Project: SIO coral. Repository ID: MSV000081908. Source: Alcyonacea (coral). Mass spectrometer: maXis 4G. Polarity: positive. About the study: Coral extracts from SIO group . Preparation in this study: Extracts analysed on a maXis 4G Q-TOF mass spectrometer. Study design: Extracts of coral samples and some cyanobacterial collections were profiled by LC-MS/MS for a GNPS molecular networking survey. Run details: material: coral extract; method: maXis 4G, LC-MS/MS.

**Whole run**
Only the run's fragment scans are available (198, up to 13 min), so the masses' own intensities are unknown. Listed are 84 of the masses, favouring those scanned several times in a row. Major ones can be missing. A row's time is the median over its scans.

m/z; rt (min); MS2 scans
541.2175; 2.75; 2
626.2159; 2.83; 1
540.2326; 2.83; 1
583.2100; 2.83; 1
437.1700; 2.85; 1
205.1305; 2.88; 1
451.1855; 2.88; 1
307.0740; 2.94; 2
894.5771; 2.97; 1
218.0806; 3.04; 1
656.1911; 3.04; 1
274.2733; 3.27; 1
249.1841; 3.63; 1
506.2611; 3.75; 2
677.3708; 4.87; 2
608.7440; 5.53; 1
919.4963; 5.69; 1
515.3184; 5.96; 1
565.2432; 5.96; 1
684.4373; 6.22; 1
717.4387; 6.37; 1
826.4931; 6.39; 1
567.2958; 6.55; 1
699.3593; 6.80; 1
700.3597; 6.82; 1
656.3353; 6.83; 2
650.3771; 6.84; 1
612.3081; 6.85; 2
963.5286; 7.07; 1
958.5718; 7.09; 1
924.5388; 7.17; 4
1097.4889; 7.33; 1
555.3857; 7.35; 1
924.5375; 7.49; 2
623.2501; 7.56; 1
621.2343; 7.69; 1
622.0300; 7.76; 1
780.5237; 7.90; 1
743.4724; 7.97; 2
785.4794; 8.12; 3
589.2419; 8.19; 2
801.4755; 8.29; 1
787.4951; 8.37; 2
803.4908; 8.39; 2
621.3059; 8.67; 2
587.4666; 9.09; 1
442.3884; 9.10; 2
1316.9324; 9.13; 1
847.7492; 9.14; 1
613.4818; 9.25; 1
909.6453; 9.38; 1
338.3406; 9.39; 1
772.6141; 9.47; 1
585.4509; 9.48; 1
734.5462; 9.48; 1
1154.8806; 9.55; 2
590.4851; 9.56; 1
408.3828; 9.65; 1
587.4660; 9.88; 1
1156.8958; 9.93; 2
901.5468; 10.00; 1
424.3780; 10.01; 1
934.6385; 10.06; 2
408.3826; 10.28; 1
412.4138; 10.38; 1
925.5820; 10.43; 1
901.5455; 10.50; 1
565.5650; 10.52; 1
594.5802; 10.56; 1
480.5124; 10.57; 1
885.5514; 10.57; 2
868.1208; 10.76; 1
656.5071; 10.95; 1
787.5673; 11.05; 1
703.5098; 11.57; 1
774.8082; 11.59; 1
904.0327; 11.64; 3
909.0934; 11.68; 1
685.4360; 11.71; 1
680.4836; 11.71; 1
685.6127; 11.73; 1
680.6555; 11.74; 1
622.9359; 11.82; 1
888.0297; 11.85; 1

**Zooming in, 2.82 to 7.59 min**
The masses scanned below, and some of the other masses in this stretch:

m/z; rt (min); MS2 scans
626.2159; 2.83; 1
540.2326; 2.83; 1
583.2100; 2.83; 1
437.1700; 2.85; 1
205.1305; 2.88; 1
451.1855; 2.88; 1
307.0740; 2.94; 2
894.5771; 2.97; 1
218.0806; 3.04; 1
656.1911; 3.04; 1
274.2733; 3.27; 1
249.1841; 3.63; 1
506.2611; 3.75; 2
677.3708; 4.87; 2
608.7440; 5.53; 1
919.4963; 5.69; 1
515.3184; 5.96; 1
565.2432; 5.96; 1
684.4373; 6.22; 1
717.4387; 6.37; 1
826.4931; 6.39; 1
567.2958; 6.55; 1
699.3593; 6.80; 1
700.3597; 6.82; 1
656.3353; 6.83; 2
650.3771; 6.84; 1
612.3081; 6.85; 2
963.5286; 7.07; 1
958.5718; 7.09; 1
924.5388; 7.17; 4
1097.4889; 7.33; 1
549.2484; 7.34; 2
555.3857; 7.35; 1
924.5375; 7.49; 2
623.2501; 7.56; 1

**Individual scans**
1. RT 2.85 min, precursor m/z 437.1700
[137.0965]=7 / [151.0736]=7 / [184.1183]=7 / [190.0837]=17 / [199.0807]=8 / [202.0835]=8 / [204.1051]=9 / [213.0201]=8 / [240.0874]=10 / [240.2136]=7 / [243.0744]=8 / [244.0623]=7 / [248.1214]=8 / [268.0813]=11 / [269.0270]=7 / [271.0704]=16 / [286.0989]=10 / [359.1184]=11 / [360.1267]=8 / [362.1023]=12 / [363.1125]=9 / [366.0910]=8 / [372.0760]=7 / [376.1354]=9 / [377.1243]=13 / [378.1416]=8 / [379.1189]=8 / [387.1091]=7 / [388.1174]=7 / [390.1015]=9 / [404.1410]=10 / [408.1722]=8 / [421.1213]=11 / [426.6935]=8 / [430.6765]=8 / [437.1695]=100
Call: Best ion formula, uncertain: C24H25N2O6+.

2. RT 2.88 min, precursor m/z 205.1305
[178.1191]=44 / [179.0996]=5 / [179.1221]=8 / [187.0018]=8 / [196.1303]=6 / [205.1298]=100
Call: Best ion formula, uncertain: C10H18N2NaO+. (p = 0.84).
Fragment ions: 205.1298 C10H18N2NaO+ (precursor); 178.1191 C9H17NNaO+ (HCN lost)

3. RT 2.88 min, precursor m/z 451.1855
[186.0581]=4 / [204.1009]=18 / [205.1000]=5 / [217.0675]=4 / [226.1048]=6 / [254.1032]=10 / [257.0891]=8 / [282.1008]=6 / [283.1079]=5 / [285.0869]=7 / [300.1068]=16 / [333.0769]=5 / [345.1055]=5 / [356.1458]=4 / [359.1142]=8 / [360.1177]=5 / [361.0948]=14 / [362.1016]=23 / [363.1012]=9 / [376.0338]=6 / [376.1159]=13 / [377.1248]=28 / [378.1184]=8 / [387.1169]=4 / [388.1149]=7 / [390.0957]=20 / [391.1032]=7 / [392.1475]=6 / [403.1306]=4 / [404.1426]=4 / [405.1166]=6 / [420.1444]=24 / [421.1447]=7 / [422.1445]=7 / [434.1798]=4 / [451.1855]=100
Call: Best ion formula, uncertain: C25H27N2O6+. (p = 0.54).
Fragment ions: 451.1855 C25H27N2O6+ (precursor); 422.1445 C23H22N2O6+•; 420.1444 C24H22NO6+ (CH5N lost); 392.1475 C23H22NO5+ (C2H5NO lost); 391.1032 C22H17NO6+•; 388.1149 C23H18NO5+; 378.1184 C21H18N2O5+•; 377.1248 C22H19NO5+•; 376.1159 C22H18NO5+ (C3H9NO lost); 362.1016 C21H16NO5+ (C4H11NO lost); 361.0948 C21H15NO5+•; 359.1142 C22H17NO4+•; 345.1055 C17H17N2O6+; 285.0869 C15H13N2O4+; 283.1079 C16H15N2O3+; 257.0891 C11H15NO6+•; 254.1032 C15H14N2O2+•; 205.1000 C16H13+; 204.1009 C12H14NO2+

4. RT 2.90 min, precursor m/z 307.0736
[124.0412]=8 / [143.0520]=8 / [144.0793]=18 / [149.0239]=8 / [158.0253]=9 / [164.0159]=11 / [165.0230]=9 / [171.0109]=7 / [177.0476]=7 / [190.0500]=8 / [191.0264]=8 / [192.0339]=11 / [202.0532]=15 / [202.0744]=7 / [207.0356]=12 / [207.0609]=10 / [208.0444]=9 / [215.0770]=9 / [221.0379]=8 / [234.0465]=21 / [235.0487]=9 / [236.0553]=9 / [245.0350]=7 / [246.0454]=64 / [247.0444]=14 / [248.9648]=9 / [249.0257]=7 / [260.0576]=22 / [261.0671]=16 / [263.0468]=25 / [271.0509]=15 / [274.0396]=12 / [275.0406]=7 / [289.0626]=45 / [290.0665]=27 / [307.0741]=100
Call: C14H15N2O4S+; most likely C14H14N2O4S as [M+H]+. No structure assigned. A better scan would help confirm this. (p = 0.77).
Fragment ions: 307.0741 C14H15N2O4S+ (precursor); 289.0626 C14H13N2O3S+ (H2O lost); 274.0396 C13H10N2O3S+•; 263.0468 C12H11N2O3S+ (C2H4O lost); 261.0671 C13H13N2O2S+ (CH2O2 lost); 246.0454 C12H10N2O2S+•; 221.0379 C10H9N2O2S+ (C4H6O2 lost); 202.0532 C8H12NO3S+; 192.0339 C9H8N2OS+•; 191.0264 C9H7N2OS+; 190.0500 C10H8NO3+; 177.0476 C9H9N2S+; 171.0109 C7H7O3S+; 165.0230 C8H7NOS+•; 164.0159 C8H6NOS+; 143.0520 C7H11OS+

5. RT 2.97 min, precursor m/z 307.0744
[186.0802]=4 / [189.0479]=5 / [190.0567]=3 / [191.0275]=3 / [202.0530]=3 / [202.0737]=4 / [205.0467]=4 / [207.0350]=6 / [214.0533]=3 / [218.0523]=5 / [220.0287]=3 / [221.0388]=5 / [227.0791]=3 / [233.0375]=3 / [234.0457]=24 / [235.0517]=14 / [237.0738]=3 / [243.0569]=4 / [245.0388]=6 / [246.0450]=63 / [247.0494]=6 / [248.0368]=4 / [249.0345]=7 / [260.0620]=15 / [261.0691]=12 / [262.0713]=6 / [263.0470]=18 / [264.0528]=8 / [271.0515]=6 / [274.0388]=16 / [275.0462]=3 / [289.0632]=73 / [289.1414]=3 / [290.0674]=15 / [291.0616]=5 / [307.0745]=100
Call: C14H15N2O4S+; most likely C14H14N2O4S as [M+H]+. No structure assigned. (p = 0.83).
Fragment ions: 307.0745 C14H15N2O4S+ (precursor); 289.0632 C14H13N2O3S+ (H2O lost); 275.0462 C13H11N2O3S+ (CH4O lost); 274.0388 C13H10N2O3S+•; 271.0515 C14H11N2O2S+ (2 H2O lost); 263.0470 C12H11N2O3S+ (C2H4O lost); 261.0691 C13H13N2O2S+ (CH2O2 lost); 248.0368 C12H10NO3S+ (C2H5NO lost); 246.0450 C12H10N2O2S+•; 243.0569 C13H11N2OS+ (CH2O2 + H2O lost); 235.0517 C11H11N2O2S+ (C3H4O2 lost); 234.0457 C11H10N2O2S+•; 233.0375 C11H9N2O2S+ (C3H6O2 lost); 202.0530 C8H12NO3S+; 191.0275 C9H7N2OS+; 189.0479 C10H9N2S+

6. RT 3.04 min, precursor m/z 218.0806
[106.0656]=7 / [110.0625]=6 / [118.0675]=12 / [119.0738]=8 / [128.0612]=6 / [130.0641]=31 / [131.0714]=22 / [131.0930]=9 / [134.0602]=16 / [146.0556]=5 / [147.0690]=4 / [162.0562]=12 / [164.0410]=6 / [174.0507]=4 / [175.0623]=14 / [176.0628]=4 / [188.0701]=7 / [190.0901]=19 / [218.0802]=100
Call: Ion formula C12H12NO3+; adduct and structure open.

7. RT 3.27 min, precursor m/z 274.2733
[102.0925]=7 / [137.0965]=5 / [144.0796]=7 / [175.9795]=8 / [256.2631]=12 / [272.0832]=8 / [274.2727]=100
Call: Ion formula C16H36NO2+; adduct and structure open.

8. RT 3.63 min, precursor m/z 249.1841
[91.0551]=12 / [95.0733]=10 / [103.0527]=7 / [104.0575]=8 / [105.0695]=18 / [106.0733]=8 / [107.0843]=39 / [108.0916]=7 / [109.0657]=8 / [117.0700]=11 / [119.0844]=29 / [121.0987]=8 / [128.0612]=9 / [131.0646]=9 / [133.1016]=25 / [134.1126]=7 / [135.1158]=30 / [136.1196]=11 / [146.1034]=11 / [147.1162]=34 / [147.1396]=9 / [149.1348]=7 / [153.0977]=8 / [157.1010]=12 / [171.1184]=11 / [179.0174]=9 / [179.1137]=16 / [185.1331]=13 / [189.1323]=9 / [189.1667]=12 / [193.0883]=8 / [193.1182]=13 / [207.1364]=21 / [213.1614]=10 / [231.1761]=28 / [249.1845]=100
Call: Ion formula C16H25O2+; adduct and structure open.

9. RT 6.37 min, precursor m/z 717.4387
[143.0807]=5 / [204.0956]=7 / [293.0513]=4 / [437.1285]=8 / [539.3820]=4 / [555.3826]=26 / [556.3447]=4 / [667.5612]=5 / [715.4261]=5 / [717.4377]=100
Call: Losses from the precursor: C6H10O5 to 555.3826. Low-mass fragments fit 143.0807 C6H11N2O2+.

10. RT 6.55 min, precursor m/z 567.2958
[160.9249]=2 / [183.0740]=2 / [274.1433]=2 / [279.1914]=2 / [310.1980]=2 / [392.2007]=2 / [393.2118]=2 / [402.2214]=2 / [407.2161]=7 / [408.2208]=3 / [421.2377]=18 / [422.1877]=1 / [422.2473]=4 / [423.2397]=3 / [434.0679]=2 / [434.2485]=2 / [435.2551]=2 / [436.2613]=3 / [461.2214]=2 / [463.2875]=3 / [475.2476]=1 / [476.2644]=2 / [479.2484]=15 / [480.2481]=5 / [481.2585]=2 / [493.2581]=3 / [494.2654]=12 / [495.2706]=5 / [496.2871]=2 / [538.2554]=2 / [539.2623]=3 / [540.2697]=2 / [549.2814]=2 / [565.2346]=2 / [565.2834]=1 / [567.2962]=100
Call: C34H39N4O4+; most likely C34H38N4O4 as [M+H]+. No structure assigned. (p = 0.82). Likely class: Tetrapyrroles and derivatives.
Fragment ions: 567.2962 C34H39N4O4+ (precursor); 549.2814 C34H37N4O3+ (H2O lost); 539.2623 C32H35N4O4+ (C2H4 lost); 494.2654 C33H36NO3+ (CH3N3O lost); 493.2581 C31H33N4O2+ (C3H6O2 lost); 481.2585 C30H33N4O2+ (C4H6O2 lost); 480.2481 C30H32N4O2+•; 475.2476 C31H31N4O+ (C3H8O3 lost); 463.2875 C33H37NO+•; 461.2214 C31H29N2O2+; 436.2613 C31H34NO+; 434.2485 C31H32NO+; 422.2473 C30H32NO+; 422.1877 C32H24N+; 421.2377 C28H29N4+; 402.2214 C30H28N+; 392.2007 C28H26NO+; 310.1980 C15H26N4O3+•; 274.1433 C16H20NO3+

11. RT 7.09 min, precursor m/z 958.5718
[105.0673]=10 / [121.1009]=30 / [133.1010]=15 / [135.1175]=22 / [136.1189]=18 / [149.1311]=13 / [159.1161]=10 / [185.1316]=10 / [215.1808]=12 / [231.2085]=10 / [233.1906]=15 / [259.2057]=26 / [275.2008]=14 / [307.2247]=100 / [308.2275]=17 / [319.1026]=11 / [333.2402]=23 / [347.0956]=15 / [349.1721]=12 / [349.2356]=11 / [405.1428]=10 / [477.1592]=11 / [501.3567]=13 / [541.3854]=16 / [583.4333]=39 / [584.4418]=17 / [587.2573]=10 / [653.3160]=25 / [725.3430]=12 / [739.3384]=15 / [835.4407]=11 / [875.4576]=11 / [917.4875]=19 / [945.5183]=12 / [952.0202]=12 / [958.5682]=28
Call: Best ion formula, uncertain: C49H84NO17+. (p = 0.57).
Fragment ions: 958.5682 C49H84NO17+ (precursor); 725.3430 C32H55NO17+•; 653.3160 C33H49O13+; 587.2573 C27H41NO13+•; 584.4418 C37H60O5+•; 583.4333 C37H59O5+; 541.3854 C34H53O5+; 501.3567 C31H49O5+; 477.1592 C20H29O13+; 349.2356 C21H33O4+; 347.0956 C14H19O10+; 333.2402 C21H33O3+; 319.1026 C13H19O9+; 307.2247 C19H31O3+; 275.2008 C18H27O2+; 259.2057 C18H27O+; 185.1316 C14H17+; 159.1161 C12H15+; 149.1311 C11H17+; 133.1010 C10H13+; 121.1009 C9H13+

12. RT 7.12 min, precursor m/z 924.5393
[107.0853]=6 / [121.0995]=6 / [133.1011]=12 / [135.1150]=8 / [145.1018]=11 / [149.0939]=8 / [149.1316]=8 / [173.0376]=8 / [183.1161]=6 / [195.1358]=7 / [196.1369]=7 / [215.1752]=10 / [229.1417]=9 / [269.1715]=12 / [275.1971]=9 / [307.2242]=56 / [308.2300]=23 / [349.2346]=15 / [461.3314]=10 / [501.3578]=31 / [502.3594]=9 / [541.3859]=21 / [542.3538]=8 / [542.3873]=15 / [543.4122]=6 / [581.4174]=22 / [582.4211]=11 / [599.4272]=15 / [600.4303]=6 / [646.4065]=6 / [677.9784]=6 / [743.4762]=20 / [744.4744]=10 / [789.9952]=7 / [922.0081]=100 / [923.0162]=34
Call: Low-mass fragments fit 149.1316 C11H17+, 133.1011 C10H13+, 107.0853 C8H11+.

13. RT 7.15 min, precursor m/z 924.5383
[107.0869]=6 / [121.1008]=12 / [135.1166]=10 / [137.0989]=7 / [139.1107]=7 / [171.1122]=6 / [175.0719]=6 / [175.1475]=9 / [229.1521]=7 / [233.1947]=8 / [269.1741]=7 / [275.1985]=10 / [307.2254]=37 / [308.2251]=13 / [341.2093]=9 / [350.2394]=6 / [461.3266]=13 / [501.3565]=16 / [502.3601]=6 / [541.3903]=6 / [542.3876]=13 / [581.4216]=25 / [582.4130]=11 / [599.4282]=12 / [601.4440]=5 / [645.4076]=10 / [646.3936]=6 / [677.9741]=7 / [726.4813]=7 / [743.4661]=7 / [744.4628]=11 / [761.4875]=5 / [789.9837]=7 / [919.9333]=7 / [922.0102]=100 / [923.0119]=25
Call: Low-mass fragments fit 135.1166 C10H15+, 121.1008 C9H13+.

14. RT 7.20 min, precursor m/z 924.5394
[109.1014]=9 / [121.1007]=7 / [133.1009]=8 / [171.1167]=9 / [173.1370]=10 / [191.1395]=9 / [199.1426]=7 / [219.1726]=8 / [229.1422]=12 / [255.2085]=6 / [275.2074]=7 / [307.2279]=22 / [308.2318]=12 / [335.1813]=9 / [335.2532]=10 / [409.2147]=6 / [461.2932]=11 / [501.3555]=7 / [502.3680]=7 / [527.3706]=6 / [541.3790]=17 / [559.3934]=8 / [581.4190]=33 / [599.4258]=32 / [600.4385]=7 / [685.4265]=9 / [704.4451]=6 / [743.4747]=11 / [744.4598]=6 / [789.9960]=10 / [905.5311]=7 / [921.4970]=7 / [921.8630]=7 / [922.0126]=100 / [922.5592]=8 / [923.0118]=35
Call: Low-mass fragments fit 171.1167 C13H15+, 133.1009 C10H13+, 121.1007 C9H13+, 109.1014 C8H13+.

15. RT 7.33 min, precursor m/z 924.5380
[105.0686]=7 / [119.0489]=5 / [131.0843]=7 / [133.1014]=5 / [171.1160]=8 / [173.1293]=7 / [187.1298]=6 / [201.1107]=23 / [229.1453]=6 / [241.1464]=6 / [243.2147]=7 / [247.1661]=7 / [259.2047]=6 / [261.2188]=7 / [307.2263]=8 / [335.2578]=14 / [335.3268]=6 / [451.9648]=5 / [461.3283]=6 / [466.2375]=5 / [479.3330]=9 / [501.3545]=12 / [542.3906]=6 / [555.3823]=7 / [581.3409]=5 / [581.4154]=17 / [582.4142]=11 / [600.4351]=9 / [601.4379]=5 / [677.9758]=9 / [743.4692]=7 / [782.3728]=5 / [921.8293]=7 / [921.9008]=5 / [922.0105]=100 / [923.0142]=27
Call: Low-mass fragments fit 171.1160 C13H15+, 133.1014 C10H13+, 131.0843 C10H11+.

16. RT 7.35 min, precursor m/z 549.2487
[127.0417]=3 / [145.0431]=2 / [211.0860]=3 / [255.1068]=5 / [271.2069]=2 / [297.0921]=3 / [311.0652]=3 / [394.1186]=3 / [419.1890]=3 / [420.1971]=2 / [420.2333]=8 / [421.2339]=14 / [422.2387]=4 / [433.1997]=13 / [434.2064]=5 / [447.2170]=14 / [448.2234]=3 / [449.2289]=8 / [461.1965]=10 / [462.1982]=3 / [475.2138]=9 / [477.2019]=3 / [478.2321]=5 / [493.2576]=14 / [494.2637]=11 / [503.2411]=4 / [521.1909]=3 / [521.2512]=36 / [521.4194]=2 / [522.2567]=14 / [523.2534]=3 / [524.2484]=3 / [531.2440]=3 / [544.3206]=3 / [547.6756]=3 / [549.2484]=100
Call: Best ion formula, uncertain: C33H33N4O4+. (p = 0.70).
Fragment ions: 549.2484 C33H33N4O4+ (precursor); 521.2512 C32H33N4O3+ (CO lost); 503.2411 C32H31N4O2+ (CH2O2 lost); 493.2576 C31H33N4O2+ (C2O2 lost); 461.1965 C29H25N4O2+ (C4H8O2 lost); 447.2170 C29H27N4O+; 434.2064 C25H28N3O4+; 433.1997 C28H25N4O+; 255.1068 C10H15N4O4+; 211.0860 C13H11N2O+

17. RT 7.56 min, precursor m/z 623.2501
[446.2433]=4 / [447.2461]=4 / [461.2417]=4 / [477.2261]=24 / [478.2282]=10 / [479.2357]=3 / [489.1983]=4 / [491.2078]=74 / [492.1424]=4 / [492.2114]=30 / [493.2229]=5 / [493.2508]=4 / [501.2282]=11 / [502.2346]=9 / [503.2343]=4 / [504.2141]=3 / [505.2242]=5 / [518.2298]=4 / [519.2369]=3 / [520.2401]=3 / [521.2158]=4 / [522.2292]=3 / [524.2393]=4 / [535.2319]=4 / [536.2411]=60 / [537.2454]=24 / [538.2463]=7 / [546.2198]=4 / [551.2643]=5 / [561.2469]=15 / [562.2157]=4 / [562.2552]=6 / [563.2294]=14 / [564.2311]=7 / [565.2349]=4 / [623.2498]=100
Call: Best ion formula, uncertain: C35H35N4O7+. (p = 0.54).
Fragment ions: 623.2498 C35H35N4O7+ (precursor); 563.2294 C33H31N4O5+ (C2H4O2 lost); 561.2469 C34H33N4O4+ (CH2O3 lost); 551.2643 C33H35N4O4+ (C2O3 lost); 546.2198 C30H32N3O7+ (C5H3N lost); 536.2411 C34H34NO5+ (CHN3O2 lost); 535.2319 C32H31N4O4+ (C3H4O3 lost); 524.2393 C33H34NO5+ (C2HN3O2 lost); 521.2158 C31H29N4O4+; 518.2298 C34H32NO4+; 505.2242 C31H29N4O3+; 504.2141 C33H30NO4+; 492.1424 C30H22NO6+; 491.2078 C30H27N4O3+; 489.1983 C28H29N2O6+
Chance of each structure for C35H34N4O7 [M+H]+: C=CC1=C(C)C2=NC1=CC1=NC(=CC3=NC4=C(C5=NC(=C2)C(C)C5CCC(=O)O)C(O)(C(=O)OC)OC(=O)C4=C3C)C(CC)=C1C (in silico) 0.12; not listed 0.88

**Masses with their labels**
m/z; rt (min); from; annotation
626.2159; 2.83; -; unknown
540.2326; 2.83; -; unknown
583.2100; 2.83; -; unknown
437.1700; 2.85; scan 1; tentatively C24H25N2O6+
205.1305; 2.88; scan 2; tentatively C10H18N2NaO+
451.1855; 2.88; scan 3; tentatively C25H27N2O6+
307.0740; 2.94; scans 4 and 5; probably C14H14N2O4S [M+H]+
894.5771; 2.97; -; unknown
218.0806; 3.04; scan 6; probably C12H12NO3+
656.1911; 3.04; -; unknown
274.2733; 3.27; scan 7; probably C16H36NO2+
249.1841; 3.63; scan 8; probably C16H25O2+
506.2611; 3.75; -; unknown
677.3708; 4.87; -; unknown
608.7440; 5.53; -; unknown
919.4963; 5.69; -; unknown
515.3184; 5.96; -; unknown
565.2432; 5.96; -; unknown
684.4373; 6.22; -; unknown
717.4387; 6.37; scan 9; unknown
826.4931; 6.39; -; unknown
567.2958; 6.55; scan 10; probably C34H38N4O4 [M+H]+
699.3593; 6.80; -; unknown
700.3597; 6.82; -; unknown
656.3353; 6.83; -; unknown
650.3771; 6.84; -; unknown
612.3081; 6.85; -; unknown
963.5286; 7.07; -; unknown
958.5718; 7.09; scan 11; tentatively C49H84NO17+
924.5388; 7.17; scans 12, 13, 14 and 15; unknown
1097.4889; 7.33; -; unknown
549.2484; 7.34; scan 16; tentatively C33H33N4O4+
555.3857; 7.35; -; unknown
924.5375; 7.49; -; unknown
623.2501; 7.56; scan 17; tentatively C35H35N4O7+